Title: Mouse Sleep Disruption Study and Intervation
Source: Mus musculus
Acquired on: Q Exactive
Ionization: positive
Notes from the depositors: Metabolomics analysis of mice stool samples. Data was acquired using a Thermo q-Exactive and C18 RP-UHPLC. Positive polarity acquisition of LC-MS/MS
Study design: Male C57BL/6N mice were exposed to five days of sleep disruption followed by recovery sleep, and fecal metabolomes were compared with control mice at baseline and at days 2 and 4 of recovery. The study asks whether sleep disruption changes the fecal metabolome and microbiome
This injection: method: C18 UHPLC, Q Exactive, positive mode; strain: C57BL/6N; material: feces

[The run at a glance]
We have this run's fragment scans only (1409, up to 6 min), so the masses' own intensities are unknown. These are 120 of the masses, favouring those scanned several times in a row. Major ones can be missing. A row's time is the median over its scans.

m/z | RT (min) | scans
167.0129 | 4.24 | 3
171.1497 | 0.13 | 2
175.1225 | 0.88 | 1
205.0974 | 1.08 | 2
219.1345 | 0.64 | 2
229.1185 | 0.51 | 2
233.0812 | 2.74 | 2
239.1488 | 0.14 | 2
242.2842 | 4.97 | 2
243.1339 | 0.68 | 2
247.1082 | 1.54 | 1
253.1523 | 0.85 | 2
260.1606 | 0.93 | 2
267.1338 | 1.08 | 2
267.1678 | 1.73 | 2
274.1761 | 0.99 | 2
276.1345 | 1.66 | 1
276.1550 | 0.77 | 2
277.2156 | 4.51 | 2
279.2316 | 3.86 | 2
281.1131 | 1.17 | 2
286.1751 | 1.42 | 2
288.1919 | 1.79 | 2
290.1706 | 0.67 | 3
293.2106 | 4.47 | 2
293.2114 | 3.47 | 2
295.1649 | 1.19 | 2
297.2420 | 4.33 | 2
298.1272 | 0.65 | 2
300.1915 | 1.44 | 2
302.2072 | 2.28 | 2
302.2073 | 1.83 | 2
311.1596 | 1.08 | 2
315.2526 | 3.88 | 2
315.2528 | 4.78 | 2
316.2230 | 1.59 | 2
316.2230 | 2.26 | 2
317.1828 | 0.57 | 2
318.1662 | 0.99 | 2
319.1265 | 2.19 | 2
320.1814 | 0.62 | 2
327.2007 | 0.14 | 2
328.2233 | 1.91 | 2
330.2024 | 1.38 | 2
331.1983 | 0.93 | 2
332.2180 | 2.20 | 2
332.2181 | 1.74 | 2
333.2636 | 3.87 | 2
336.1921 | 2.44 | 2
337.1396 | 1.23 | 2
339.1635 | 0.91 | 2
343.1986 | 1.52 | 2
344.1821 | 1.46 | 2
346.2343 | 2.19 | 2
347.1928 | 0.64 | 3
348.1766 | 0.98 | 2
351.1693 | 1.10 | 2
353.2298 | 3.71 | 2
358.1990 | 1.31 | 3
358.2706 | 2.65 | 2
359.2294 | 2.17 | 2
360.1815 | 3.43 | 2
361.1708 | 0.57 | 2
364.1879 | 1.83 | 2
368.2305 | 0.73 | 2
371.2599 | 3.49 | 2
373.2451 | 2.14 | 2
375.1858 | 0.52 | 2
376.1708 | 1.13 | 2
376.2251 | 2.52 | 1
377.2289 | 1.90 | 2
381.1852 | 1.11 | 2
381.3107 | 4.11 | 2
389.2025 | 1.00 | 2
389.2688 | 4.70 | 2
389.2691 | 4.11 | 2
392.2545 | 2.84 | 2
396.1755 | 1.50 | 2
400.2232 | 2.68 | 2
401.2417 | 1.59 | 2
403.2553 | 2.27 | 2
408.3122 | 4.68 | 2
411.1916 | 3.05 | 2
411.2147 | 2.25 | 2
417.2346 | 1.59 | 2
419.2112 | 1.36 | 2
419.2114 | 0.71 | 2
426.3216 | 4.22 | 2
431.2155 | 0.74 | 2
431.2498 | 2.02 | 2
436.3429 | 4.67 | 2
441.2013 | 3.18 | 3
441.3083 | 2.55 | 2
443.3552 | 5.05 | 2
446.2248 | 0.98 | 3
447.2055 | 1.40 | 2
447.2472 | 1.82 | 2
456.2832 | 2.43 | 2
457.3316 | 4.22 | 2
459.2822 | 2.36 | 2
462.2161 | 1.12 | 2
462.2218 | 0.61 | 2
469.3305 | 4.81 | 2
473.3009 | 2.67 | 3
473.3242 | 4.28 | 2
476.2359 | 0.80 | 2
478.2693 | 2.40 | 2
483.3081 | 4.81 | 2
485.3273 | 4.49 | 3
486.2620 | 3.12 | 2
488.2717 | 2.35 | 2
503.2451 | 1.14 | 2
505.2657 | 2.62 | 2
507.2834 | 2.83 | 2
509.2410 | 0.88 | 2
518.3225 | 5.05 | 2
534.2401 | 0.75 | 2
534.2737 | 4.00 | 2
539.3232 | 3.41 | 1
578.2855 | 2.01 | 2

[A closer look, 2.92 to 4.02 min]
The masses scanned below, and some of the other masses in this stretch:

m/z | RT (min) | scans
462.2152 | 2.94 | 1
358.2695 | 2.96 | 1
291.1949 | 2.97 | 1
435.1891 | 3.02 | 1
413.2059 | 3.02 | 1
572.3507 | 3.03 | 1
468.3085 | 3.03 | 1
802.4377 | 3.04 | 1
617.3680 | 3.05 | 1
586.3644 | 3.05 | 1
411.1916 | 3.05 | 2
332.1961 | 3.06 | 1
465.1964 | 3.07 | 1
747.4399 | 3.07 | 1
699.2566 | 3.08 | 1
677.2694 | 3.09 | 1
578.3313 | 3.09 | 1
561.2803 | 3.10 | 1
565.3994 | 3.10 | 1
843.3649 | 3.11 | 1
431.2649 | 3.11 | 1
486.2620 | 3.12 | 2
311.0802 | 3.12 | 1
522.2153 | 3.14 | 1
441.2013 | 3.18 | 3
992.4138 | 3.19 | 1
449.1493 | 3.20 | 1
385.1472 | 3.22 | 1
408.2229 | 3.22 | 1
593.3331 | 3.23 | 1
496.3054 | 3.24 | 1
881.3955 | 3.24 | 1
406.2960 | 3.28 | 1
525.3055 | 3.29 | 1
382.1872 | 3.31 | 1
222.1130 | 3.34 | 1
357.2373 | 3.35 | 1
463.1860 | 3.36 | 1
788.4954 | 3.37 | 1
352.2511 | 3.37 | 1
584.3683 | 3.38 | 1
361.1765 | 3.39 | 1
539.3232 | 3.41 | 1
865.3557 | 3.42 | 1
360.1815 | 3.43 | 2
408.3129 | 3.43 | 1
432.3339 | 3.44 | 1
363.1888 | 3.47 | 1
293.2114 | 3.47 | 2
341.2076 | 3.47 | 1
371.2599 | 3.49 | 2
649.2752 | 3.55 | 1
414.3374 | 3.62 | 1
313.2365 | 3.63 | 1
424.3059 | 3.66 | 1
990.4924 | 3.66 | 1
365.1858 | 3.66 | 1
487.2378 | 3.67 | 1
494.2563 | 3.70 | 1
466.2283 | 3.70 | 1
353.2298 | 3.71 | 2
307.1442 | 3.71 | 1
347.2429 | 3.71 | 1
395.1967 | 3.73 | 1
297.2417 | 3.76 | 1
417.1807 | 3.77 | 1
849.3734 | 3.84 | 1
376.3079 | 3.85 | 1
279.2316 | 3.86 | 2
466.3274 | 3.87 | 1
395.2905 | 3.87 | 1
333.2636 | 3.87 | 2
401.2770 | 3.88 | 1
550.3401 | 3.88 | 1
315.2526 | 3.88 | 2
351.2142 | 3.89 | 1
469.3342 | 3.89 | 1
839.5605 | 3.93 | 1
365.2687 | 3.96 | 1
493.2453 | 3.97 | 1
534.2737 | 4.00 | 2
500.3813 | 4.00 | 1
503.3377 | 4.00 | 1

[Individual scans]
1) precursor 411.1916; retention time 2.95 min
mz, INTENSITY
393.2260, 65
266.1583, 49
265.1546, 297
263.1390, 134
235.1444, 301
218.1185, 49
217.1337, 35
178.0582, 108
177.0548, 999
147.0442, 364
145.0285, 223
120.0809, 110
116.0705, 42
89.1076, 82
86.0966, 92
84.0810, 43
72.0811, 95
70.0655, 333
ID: [M+H]+ of C23H26N2O5; best candidate, uncertain: COc1cc(C=CC(=O)NCCCCNC(=O)C=Cc2ccc(O)cc2)ccc1O. Confidence 0.69. Class: Cinnamic acids and derivatives.
Peaks:
  265.1546 = C14H21N2O3+
  263.1390 = C14H19N2O3+
  235.1444 = C13H19N2O2+
  218.1185 = C13H16NO2+
  177.0548 = C10H9O3+
  147.0442 = C9H7O2+
  145.0285 = C9H5O2+
  116.0705 = C5H10NO2+
  89.1076 = C4H13N2+
  86.0966 = C5H12N+
  84.0810 = C5H10N+
  72.0811 = C4H10N+
  70.0655 = C4H8N+
Candidates for C23H26N2O5 [M+H]+, with the chance of each:
  COc1cc(C=CC(=O)NCCCCNC(=O)C=Cc2ccc(O)cc2)ccc1O (0.69)
  Coumaroyl feruloylputrescine, COc1cc(C=CC(=O)N(CCCCN)C(=O)C=Cc2ccc(O)cc2)ccc1O (0.04)
  not listed (0.27)

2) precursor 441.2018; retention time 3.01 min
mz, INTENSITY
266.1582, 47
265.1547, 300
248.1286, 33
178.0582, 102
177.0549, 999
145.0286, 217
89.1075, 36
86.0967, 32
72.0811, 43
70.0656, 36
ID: Level 2: Diferuloyl putrescine | C24H28N2O6 | [M+H]+ | COc1cc(C=CC(=O)NCCCCNC(=O)C=Cc2ccc(O)c(OC)c2)ccc1O.
Peaks:
  265.1547 = C14H21N2O3+
  248.1286 = C14H18NO3+
  177.0549 = C10H9O3+ feruloyl acylium
  145.0286 = C9H5O2+

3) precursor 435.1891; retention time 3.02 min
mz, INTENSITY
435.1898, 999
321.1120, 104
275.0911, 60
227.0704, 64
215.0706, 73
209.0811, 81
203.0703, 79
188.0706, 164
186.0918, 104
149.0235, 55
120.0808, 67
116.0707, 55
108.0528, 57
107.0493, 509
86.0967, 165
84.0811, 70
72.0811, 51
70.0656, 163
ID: Likely formula C23H28N2O5 ([M+Na]+, ion C23H28N2NaO5+). Confidence 0.92. Class: Cinnamic acids and derivatives. This ion alone may not settle the call.
Peaks:
  435.1898 = C23H28N2NaO5+ precursor
  227.0704 = C14H11O3+
  215.0706 = C13H11O3+
  209.0811 = C11H13O4+
  203.0703 = C12H11O3+
  188.0706 = C11H10NO2+
  186.0918 = C12H12NO+
  149.0235 = C8H5O3+
  116.0707 = C5H10NO2+
  107.0493 = C7H7O+
  86.0967 = C5H12N+
  84.0811 = C5H10N+
  72.0811 = C4H10N+
  70.0656 = C4H8N+

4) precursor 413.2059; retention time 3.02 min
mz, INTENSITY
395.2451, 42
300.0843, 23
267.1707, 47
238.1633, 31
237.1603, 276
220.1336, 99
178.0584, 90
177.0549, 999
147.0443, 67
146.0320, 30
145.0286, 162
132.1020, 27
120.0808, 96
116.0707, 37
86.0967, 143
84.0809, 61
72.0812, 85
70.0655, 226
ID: Appears at about the same time as scan 3, and the two masses fit one molecule, C23H28N2O5, as [M+Na]+ there and [M+H]+ here. That would make the ion C23H29N2O5+.
Peaks:
  267.1707 = C14H23N2O3+
  237.1603 = C13H21N2O2+
  220.1336 = C13H18NO2+
  177.0549 = C10H9O3+
  147.0443 = C9H7O2+
  145.0286 = C9H5O2+
  86.0967 = C5H12N+
  84.0809 = C5H10N+
  72.0812 = C4H10N+
  70.0655 = C4H8N+
Candidates for C23H28N2O5 [M+H]+, with the chance of each:
  COc1cc(C=CC(=O)NCCCCNC(=O)CCc2ccc(O)cc2)ccc1O (in silico) (0.16)
  not listed (0.84)

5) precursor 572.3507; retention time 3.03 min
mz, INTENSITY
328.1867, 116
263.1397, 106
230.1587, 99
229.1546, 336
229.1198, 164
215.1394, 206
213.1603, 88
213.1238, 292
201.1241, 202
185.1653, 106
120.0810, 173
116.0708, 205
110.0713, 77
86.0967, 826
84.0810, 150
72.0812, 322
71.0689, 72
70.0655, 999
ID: By mass alone: 116.0708 C5H10NO2+, 86.0967 C5H12N+, 84.0810 C5H10N+, 72.0812 C4H10N+, 70.0655 C4H8N+. Commonly read as 86.0967 (leucine or isoleucine immonium), 70.0655 (proline immonium), though other structures fit. No formula scored well. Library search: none.

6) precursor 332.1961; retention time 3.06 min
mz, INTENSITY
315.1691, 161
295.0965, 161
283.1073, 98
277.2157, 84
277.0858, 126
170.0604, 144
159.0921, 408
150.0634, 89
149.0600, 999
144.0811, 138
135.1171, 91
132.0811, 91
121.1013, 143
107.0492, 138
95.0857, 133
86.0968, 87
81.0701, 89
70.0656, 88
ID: Best ion formula, uncertain: C18H26N3O3+. Confidence 0.53.
Peaks:
  315.1691 = C18H23N2O3+ loss of NH3
  170.0604 = C11H8NO+
  159.0921 = C10H11N2+
  149.0600 = C9H9O2+
  144.0811 = C10H10N+
  135.1171 = C10H15+
  132.0811 = C9H10N+
  121.1013 = C9H13+
  107.0492 = C7H7O+
  95.0857 = C7H11+
  86.0968 = C5H12N+
  81.0701 = C6H9+
  70.0656 = C4H8N+

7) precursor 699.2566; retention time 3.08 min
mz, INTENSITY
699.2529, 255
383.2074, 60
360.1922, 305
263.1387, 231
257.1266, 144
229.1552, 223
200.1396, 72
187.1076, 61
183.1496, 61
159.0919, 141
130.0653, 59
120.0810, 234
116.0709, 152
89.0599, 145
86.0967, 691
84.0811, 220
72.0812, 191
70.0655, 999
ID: By mass alone: 159.0919 C10H11N2+, 130.0653 C9H8N+, 116.0709 C5H10NO2+, 89.0599 C4H9O2+, 86.0967 C5H12N+, 84.0811 C5H10N+, 72.0812 C4H10N+, 70.0655 C4H8N+. Commonly read as 86.0967 (leucine or isoleucine immonium), 84.0811 (lysine or pipecolate immonium), 70.0655 (proline immonium), though other structures fit. Candidate ion formulas, none certain: C26H43N4O18+, score 0.16. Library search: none.

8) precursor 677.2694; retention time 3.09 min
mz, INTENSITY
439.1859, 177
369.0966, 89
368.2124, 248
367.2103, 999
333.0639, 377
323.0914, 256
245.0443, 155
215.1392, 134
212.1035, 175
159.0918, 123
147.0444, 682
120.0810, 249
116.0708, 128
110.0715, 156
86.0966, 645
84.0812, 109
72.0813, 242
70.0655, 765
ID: By mass alone: 159.0918 C10H11N2+, 116.0708 C5H10NO2+, 86.0966 C5H12N+, 84.0812 C5H10N+, 72.0813 C4H10N+, 70.0655 C4H8N+. Commonly read as 86.0966 (leucine or isoleucine immonium), 70.0655 (proline immonium), though other structures fit. No formula scored well. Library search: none.

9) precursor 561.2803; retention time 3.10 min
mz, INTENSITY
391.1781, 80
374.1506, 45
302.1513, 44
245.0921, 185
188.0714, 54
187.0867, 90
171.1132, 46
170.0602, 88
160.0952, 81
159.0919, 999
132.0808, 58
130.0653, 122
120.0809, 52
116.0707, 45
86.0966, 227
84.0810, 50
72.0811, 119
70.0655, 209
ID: Likely formula C30H36N6O5 ([M+H]+, ion C30H37N6O5+). Confidence 0.96.
Peaks:
  391.1781 = C22H23N4O3+
  374.1506 = C22H20N3O3+
  302.1513 = C16H20N3O3+
  245.0921 = C13H13N2O3+
  188.0714 = C11H10NO2+
  187.0867 = C11H11N2O+
  171.1132 = C8H15N2O2+
  170.0602 = C11H8NO+
  159.0919 = C10H11N2+
  132.0808 = C9H10N+
  130.0653 = C9H8N+
  116.0707 = C5H10NO2+
  86.0966 = C5H12N+
  84.0810 = C5H10N+
  72.0811 = C4H10N+
  70.0655 = C4H8N+

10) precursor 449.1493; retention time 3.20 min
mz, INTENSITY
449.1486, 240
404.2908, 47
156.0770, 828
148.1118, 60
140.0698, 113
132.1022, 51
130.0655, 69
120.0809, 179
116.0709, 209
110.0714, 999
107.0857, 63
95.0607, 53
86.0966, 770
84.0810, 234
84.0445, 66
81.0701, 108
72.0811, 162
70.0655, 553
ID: By mass alone: 148.1118 C10H14N+, 130.0655 C9H8N+, 116.0709 C5H10NO2+, 107.0857 C8H11+, 95.0607 C5H7N2+, 86.0966 C5H12N+, 84.0810 C5H10N+, 84.0445 C4H6NO+, 81.0701 C6H9+, 72.0811 C4H10N+, 70.0655 C4H8N+. Commonly read as 86.0966 (leucine or isoleucine immonium), 84.0810 (lysine or pipecolate immonium), 70.0655 (proline immonium), though other structures fit. Candidate ion formulas, none certain: C20H25N4O6S+, score 0.15. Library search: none.

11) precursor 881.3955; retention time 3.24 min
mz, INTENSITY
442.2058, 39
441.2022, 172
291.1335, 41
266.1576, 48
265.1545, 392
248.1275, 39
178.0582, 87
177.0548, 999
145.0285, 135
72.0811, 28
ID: This mass peaks at the same time as that of scan 2, and the two masses fit one molecule, C24H28N2O6, as [M+H]+ there and [2M+H]+ here. So this ion is probably C48H57N4O12+.
Peaks:
  441.2022 = C24H29N2O6+
  291.1335 = C15H19N2O4+
  265.1545 = C14H21N2O3+
  177.0548 = C10H9O3+
  145.0285 = C9H5O2+

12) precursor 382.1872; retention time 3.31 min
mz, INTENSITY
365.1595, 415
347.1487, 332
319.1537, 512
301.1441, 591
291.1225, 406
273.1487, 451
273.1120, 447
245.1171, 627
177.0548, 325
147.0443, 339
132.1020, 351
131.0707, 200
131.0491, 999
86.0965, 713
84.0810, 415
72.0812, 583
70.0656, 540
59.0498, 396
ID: Best ion formula, uncertain: C19H28NO7+. Confidence 0.79.
Peaks:
  365.1595 = C19H25O7+ loss of NH3
  347.1487 = C19H23O6+ loss of H2O + NH3
  319.1537 = C18H23O5+ loss of CH5NO2
  301.1441 = C18H21O4+
  291.1225 = C16H19O5+ loss of C3H9NO2
  273.1487 = C17H21O3+
  273.1120 = C16H17O4+
  245.1171 = C15H17O3+
  177.0548 = C10H9O3+
  147.0443 = C9H7O2+
  131.0707 = C6H11O3+
  131.0491 = C9H7O+
  59.0498 = C3H7O+

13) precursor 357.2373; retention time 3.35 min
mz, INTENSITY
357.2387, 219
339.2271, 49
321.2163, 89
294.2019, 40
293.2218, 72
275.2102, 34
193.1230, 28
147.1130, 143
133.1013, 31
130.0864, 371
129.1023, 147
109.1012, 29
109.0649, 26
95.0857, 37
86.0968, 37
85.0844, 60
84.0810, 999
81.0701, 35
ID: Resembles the [M+H]+ spectrum of FA 11:1 amide of lysine (m/z 313.2486); the precursor differs by +CO2. 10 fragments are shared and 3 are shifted. Likely C18H32N2O5, observed as [M+H]+. Reads as a carboxyl group added. The scaffold is a hypothesis.
Peaks:
  357.2387 = C18H33N2O5+ precursor
  193.1230 = C12H17O2+
  147.1130 = C6H15N2O2+
  130.0864 = C6H12NO2+
  129.1023 = C6H13N2O+
  95.0857 = C7H11+
  84.0810 = C5H10N+
  81.0701 = C6H9+

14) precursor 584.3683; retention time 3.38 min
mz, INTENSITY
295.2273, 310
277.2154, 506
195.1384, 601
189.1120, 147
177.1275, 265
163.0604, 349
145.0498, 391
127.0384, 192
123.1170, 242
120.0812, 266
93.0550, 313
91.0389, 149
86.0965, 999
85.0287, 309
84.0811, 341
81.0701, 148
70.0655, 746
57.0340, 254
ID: By mass alone: 123.1170 C9H15+, 93.0550 C3H9O3+, 91.0389 C3H7O3+, 86.0965 C5H12N+, 85.0287 C4H5O2+, 84.0811 C5H10N+, 81.0701 C6H9+, 70.0655 C4H8N+, 57.0340 C3H5O+. Commonly read as 86.0965 (leucine or isoleucine immonium), 84.0811 (lysine or pipecolate immonium), 70.0655 (proline immonium), though other structures fit. Candidate ion formulas, none certain: C31H55NO7P+, score 0.16. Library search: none.

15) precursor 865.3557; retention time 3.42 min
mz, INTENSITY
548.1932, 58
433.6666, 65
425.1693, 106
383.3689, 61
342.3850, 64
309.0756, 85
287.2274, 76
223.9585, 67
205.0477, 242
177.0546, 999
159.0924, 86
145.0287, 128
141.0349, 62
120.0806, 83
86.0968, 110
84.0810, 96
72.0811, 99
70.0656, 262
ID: By mass alone: 86.0968 C5H12N+, 84.0810 C5H10N+, 72.0811 C4H10N+, 70.0656 C4H8N+. Commonly read as 70.0656 (proline immonium), though other structures fit. No formula scored well. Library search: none.

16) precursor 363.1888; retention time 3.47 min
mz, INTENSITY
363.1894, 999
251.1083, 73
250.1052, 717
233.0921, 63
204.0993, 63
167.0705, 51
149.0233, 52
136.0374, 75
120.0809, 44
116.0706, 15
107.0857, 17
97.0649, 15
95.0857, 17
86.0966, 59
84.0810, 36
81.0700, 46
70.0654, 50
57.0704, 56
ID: Likely formula C17H28N2O5 ([M+Na]+, ion C17H28N2NaO5+). Confidence 0.96.
Peaks:
  363.1894 = C17H28N2NaO5+ precursor
  250.1052 = C11H17NNaO4+
  204.0993 = C10H15NNaO2+
  167.0705 = C9H11O3+
  149.0233 = C8H5O3+
  136.0374 = C5H7NNaO2+
  86.0966 = C5H12N+
  84.0810 = C5H10N+
  81.0700 = C6H9+
  70.0654 = C4H8N+
  57.0704 = C4H9+

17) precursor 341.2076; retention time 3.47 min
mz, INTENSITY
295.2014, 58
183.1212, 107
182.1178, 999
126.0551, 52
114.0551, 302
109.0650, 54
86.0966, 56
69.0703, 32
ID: Elutes with scan 16, and the two masses fit one molecule, C17H28N2O5, as [M+Na]+ there and [M+H]+ here. So this ion is probably C17H29N2O5+.
Peaks:
  295.2014 = C16H27N2O3+ loss of CH2O2
  182.1178 = C10H16NO2+
  126.0551 = C6H8NO2+
  114.0551 = C5H8NO2+
  109.0650 = C7H9O+
  86.0966 = C5H12N+

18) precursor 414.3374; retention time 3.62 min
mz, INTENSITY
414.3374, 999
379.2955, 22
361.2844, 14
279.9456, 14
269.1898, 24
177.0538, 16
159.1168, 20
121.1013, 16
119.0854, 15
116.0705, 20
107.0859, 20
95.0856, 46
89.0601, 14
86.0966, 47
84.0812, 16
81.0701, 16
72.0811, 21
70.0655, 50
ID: Best ion formula, uncertain: C27H44NO2+. Confidence 0.84.
Peaks:
  414.3374 = C27H44NO2+ precursor
  269.1898 = C19H25O+
  159.1168 = C12H15+
  121.1013 = C9H13+
  119.0854 = C9H11+
  116.0705 = C5H10NO2+
  107.0859 = C8H11+
  95.0856 = C7H11+
  86.0966 = C5H12N+
  84.0812 = C5H10N+
  81.0701 = C6H9+
  72.0811 = C4H10N+
  70.0655 = C4H8N+
Candidates for C27H43NO2 [M+H]+, with the chance of each:
  Solasodine, CC1CCC2(NC1)OC1CC3C4CC=C5CC(O)CCC5(C)C4CCC3(C)C1C2C (0.10)
  CC1CCC2(NC1)OC1CC3C4CC=C5CC(O)CCC5(C)C4CCC3C1(C)C2C (0.06)
  CC1=C2CC3C(CCC4CC(=O)CCC43C)C2CCC(C)C2NCC(C)CC2OC1 (0.04)
  not listed (0.80)

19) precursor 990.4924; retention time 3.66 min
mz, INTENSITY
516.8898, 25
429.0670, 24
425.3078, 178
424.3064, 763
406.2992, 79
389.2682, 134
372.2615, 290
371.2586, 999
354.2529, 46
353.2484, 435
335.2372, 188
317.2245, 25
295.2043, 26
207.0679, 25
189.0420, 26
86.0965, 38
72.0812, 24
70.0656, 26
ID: The ion is C48H80NO16S2+. Confidence 0.97. Class: Steroids and steroid derivatives. This ion alone may not settle the call.
Peaks:
  406.2992 = C21H44NO4S+
  389.2682 = C24H37O4+
  371.2586 = C24H35O3+
  353.2484 = C24H33O2+
  335.2372 = C24H31O+

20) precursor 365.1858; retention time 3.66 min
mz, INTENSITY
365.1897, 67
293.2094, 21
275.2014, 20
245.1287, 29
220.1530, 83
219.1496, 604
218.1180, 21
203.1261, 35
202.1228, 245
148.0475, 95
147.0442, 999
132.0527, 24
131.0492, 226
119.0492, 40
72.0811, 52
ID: Likely formula C22H24N2O3 ([M+H]+, ion C22H25N2O3+). Confidence 0.99. Class: Cinnamic acids and derivatives.
Peaks:
  365.1897 = C22H25N2O3+ precursor
  219.1496 = C13H19N2O+
  202.1228 = C13H16NO+
  147.0442 = C9H7O2+
  131.0492 = C9H7O+
  119.0492 = C8H7O+
  72.0811 = C4H10N+
Candidates for C22H24N2O3 [M+H]+, with the chance of each:
  O=C(C=Cc1ccccc1)NCCCCNC(=O)C=Cc1ccc(O)cc1 (in silico) (0.20)
  not listed (0.80)

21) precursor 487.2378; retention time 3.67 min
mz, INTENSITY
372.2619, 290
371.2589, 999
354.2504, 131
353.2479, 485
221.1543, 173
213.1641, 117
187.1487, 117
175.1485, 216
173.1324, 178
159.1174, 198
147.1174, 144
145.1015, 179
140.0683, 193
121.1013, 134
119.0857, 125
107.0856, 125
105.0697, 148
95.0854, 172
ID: By mass alone: 173.1324 C13H17+, 159.1174 C12H15+, 147.1174 C11H15+, 145.1015 C11H13+, 121.1013 C9H13+, 119.0857 C9H11+, 107.0856 C8H11+, 105.0697 C8H9+, 95.0854 C7H11+. No formula scored well. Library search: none.

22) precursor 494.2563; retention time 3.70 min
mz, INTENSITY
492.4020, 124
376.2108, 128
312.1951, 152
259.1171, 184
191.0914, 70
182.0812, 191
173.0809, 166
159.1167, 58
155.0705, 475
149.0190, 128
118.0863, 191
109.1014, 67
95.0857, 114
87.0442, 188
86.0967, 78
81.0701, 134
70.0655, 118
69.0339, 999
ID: By mass alone: 159.1167 C12H15+, 118.0863 C5H12NO2+, 109.1014 C8H13+, 95.0857 C7H11+, 87.0442 C4H7O2+, 86.0967 C5H12N+, 81.0701 C6H9+, 70.0655 C4H8N+, 69.0339 C4H5O+. Candidate ion formulas, none certain: C26H40NO6S+, score 0.36. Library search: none.

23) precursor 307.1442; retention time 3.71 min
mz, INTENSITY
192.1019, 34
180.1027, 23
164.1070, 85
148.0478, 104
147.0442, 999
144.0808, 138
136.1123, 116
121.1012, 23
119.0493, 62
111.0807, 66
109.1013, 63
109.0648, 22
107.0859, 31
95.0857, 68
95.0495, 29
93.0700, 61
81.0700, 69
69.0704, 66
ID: [M+H]+ of C19H18N2O2; best candidate, uncertain: O=C(C=Cc1ccc(O)cc1)NCCc1c[nH]c2ccccc12. Confidence 0.51.
Peaks:
  164.1070 = C10H14NO+
  147.0442 = C9H7O2+
  144.0808 = C10H10N+
  136.1123 = C9H14N+
  119.0493 = C8H7O+
  111.0807 = C7H11O+
  109.1013 = C8H13+
  95.0857 = C7H11+
  93.0700 = C7H9+
  81.0700 = C6H9+
  69.0704 = C5H9+
Candidates for C19H18N2O2 [M+H]+, with the chance of each:
  O=C(C=Cc1ccc(O)cc1)NCCc1c[nH]c2ccccc12 (0.51)
  O=C(C=Cc1ccc(O)cc1)NCCc1cc2ccccc2[nH]1 (0.03)
  not listed (0.46)

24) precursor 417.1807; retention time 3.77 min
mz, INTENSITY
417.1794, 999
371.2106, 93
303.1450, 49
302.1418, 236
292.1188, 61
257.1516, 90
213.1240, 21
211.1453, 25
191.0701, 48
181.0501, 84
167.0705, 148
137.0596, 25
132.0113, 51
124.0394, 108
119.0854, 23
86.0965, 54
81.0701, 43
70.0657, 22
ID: Best ion formula, uncertain: C23H26N2NaO4+. This ion alone may not settle the call. Confidence 0.64.
Peaks:
  417.1794 = C23H26N2NaO4+ precursor
  302.1418 = C20H18N2O+•
  292.1188 = C16H17N2NaO2+•
  257.1516 = C15H22NaO2+
  191.0701 = C11H11O3+
  181.0501 = C9H9O4+
  167.0705 = C9H11O3+
  137.0596 = C8H9O2+
  124.0394 = C6H6NO2+
  119.0854 = C9H11+
  86.0965 = C5H12N+
  81.0701 = C6H9+
  70.0657 = C4H8N+

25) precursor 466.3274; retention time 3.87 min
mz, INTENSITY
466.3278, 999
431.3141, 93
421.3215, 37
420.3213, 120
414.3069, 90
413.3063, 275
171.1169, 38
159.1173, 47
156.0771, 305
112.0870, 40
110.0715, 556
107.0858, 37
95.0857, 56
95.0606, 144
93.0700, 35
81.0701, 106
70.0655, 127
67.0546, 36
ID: Best ion formula, uncertain: C25H44N3O5+. Confidence 0.53.
Peaks:
  466.3278 = C25H44N3O5+ precursor
  431.3141 = C25H41N3O3+•
  420.3213 = C24H42N3O3+ loss of CH2O2
  413.3063 = C25H39N3O2+•
  171.1169 = C13H15+
  159.1173 = C12H15+
  156.0771 = C6H10N3O2+
  112.0870 = C5H10N3+
  110.0715 = C5H8N3+
  107.0858 = C8H11+
  95.0857 = C7H11+
  95.0606 = C5H7N2+
  93.0700 = C7H9+
  81.0701 = C6H9+
  70.0655 = C4H8N+
  67.0546 = C5H7+
Candidates for C25H43N3O5 [M+H]+, with the chance of each:
  O=C(O)CCCCCCCCCCCCCCCCCC(=O)NC(Cc1cnc[nH]1)C(=O)O (in silico) (0.10)
  not listed (0.90)

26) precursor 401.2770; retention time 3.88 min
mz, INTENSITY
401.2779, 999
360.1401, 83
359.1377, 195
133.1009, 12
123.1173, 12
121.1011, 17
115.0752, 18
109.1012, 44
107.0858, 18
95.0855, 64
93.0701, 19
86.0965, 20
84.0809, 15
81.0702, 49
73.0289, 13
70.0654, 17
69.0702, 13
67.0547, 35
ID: The ion is C22H38N2NaO3+. This ion alone may not settle the call.

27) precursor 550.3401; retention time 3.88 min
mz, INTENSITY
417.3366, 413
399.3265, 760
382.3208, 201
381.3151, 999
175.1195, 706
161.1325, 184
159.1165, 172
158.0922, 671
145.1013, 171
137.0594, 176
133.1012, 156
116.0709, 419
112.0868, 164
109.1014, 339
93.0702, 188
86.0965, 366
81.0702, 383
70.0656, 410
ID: The ion is C27H52NO8S+. A better scan would help confirm this. Confidence 0.92.
Peaks:
  161.1325 = C12H17+
  159.1165 = C12H15+
  145.1013 = C11H13+
  137.0594 = C8H9O2+
  133.1012 = C10H13+
  109.1014 = C8H13+
  93.0702 = C7H9+
  81.0702 = C6H9+

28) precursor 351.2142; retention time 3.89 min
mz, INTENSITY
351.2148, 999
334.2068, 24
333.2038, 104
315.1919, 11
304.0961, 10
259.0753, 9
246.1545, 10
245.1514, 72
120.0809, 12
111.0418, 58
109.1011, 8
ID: Neutral losses: H2O to 333.2038, 2 H2O to 315.1919. By mass alone: 109.1011 C8H13+. Candidate ion formulas, none certain: C18H32NaO5+, score 0.16. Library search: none.

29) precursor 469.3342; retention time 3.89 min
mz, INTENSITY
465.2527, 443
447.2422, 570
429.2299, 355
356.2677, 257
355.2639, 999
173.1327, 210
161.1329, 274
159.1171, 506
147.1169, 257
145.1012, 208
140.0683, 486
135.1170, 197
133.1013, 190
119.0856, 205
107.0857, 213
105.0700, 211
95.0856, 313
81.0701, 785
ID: Best ion formula, uncertain: C30H45O4+. A better scan would help confirm this. Confidence 0.90.
Peaks:
  355.2639 = C24H35O2+
  173.1327 = C13H17+
  161.1329 = C12H17+
  159.1171 = C12H15+
  147.1169 = C11H15+
  145.1012 = C11H13+
  135.1170 = C10H15+
  133.1013 = C10H13+
  119.0856 = C9H11+
  107.0857 = C8H11+
  105.0700 = C8H9+
  95.0856 = C7H11+
  81.0701 = C6H9+

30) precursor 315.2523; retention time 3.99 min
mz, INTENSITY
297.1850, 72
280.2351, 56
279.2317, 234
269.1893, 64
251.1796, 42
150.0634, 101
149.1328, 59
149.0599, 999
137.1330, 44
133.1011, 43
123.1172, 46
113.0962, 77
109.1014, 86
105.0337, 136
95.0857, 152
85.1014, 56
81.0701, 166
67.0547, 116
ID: Likely formula C18H34O4 ([M+H]+, ion C18H35O4+).

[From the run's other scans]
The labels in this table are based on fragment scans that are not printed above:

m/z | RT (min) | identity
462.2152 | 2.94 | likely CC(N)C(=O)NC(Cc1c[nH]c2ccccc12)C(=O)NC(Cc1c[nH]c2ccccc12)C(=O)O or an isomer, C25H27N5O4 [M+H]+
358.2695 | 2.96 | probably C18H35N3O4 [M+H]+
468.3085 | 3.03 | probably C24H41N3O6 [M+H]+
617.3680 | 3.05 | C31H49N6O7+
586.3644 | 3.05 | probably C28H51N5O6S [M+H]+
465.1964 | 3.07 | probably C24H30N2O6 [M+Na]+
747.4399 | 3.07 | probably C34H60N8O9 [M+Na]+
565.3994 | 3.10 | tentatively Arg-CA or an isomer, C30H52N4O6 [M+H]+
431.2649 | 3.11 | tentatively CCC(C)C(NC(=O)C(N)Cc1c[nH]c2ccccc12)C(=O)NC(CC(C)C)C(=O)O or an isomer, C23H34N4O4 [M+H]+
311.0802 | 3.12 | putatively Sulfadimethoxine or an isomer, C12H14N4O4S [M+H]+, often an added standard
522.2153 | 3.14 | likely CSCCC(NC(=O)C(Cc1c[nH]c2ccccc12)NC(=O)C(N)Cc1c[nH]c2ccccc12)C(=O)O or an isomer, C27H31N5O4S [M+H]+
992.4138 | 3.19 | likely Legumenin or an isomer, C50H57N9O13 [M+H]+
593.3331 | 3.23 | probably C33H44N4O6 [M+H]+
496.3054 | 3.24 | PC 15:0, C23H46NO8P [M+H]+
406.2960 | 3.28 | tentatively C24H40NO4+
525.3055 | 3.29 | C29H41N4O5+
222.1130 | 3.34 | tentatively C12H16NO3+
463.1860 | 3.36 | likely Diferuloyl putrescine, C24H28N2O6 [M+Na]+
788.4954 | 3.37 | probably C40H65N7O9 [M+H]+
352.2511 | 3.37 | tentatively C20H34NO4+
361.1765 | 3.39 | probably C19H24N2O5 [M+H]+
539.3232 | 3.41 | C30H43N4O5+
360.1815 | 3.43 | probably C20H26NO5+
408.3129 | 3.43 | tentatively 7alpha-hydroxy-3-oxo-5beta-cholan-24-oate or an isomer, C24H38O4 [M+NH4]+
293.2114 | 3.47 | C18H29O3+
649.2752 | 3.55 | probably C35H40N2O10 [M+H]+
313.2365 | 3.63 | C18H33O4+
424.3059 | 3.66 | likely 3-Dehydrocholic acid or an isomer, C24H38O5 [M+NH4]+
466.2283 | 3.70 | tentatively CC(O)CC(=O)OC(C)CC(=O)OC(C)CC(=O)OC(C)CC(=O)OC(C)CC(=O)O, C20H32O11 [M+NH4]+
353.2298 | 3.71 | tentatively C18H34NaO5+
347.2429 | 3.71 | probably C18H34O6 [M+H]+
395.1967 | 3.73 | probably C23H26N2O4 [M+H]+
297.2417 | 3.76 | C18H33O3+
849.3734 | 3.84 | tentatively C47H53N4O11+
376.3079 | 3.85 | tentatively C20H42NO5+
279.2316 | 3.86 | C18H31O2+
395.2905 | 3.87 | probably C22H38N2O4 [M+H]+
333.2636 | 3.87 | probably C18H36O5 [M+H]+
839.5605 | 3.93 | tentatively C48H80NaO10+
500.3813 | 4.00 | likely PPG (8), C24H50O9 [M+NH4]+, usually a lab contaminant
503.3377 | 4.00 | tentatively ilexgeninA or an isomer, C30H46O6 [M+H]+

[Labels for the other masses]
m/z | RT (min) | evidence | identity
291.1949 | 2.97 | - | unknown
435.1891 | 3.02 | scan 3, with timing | probably [M+Na]+ of the molecule that gives 413.2059 (C23H28N2O5)
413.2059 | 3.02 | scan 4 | probably C23H28N2O5 [M+H]+
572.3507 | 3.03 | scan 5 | unknown
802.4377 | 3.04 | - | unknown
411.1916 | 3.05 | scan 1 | tentatively COc1cc(C=CC(=O)NCCCCNC(=O)C=Cc2ccc(O)cc2)ccc1O, C23H26N2O5 [M+H]+
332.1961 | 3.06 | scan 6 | tentatively C18H26N3O3+
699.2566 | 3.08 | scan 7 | unknown
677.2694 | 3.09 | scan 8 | unknown
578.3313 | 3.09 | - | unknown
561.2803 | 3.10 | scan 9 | probably C30H36N6O5 [M+H]+
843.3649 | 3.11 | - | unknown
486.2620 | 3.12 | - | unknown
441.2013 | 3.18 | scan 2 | putatively Diferuloyl putrescine, C24H28N2O6 [M+H]+
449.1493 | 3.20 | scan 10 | unknown
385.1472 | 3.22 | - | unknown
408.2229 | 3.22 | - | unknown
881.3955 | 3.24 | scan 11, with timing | probably [2M+H]+ of the molecule that gives 441.2013 (putatively Diferuloyl putrescine)
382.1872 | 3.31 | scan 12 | tentatively C19H28NO7+
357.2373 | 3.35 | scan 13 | probably C18H32N2O5 [M+H]+
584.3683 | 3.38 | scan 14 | unknown
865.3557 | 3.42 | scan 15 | unknown
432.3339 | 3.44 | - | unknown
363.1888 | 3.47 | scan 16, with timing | probably [M+Na]+ of the molecule that gives 341.2076 (C17H28N2O5)
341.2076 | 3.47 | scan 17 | probably C17H28N2O5 [M+H]+
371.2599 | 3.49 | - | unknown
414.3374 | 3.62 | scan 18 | tentatively C27H44NO2+
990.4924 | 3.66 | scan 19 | probably C48H80NO16S2+
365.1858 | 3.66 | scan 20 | probably C22H24N2O3 [M+H]+
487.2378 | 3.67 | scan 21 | unknown
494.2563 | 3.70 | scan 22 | unknown
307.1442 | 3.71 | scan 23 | tentatively O=C(C=Cc1ccc(O)cc1)NCCc1c[nH]c2ccccc12, C19H18N2O2 [M+H]+
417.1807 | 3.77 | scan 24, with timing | probably [M+Na]+ of the molecule that gives 395.1967 (C23H26N2O4)
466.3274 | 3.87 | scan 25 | tentatively C25H44N3O5+
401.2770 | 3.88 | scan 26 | probably C22H38N2NaO3+
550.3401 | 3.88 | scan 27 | probably C27H52NO8S+
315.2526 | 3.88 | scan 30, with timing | probably [M+H-H2O]+ of the molecule that gives 333.2636 (C18H36O5)
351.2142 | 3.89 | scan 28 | unknown
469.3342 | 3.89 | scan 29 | tentatively C30H45O4+
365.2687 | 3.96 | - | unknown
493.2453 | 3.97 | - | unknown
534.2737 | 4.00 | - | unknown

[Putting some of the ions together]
- At 3.02 min, 2 masses probably come from one molecule, C23H28N2O5: 413.2059 [M+H]+ and 435.1891 [M+Na]+.
- At 3.18 min, 2 masses probably come from one molecule, putatively Diferuloyl putrescine (C24H28N2O6): 441.2013 [M+H]+ and 881.3955 [2M+H]+.
- At 3.47 min, 2 masses probably come from one molecule, C17H28N2O5: 341.2076 [M+H]+ and 363.1888 [M+Na]+.
- At 3.73 min, 2 masses probably come from one molecule, C23H26N2O4: 395.1967 [M+H]+ and 417.1807 [M+Na]+.
- At 3.87 min, 2 masses probably come from one molecule, C18H36O5: 333.2636 [M+H]+ and 315.2526 [M+H-H2O]+.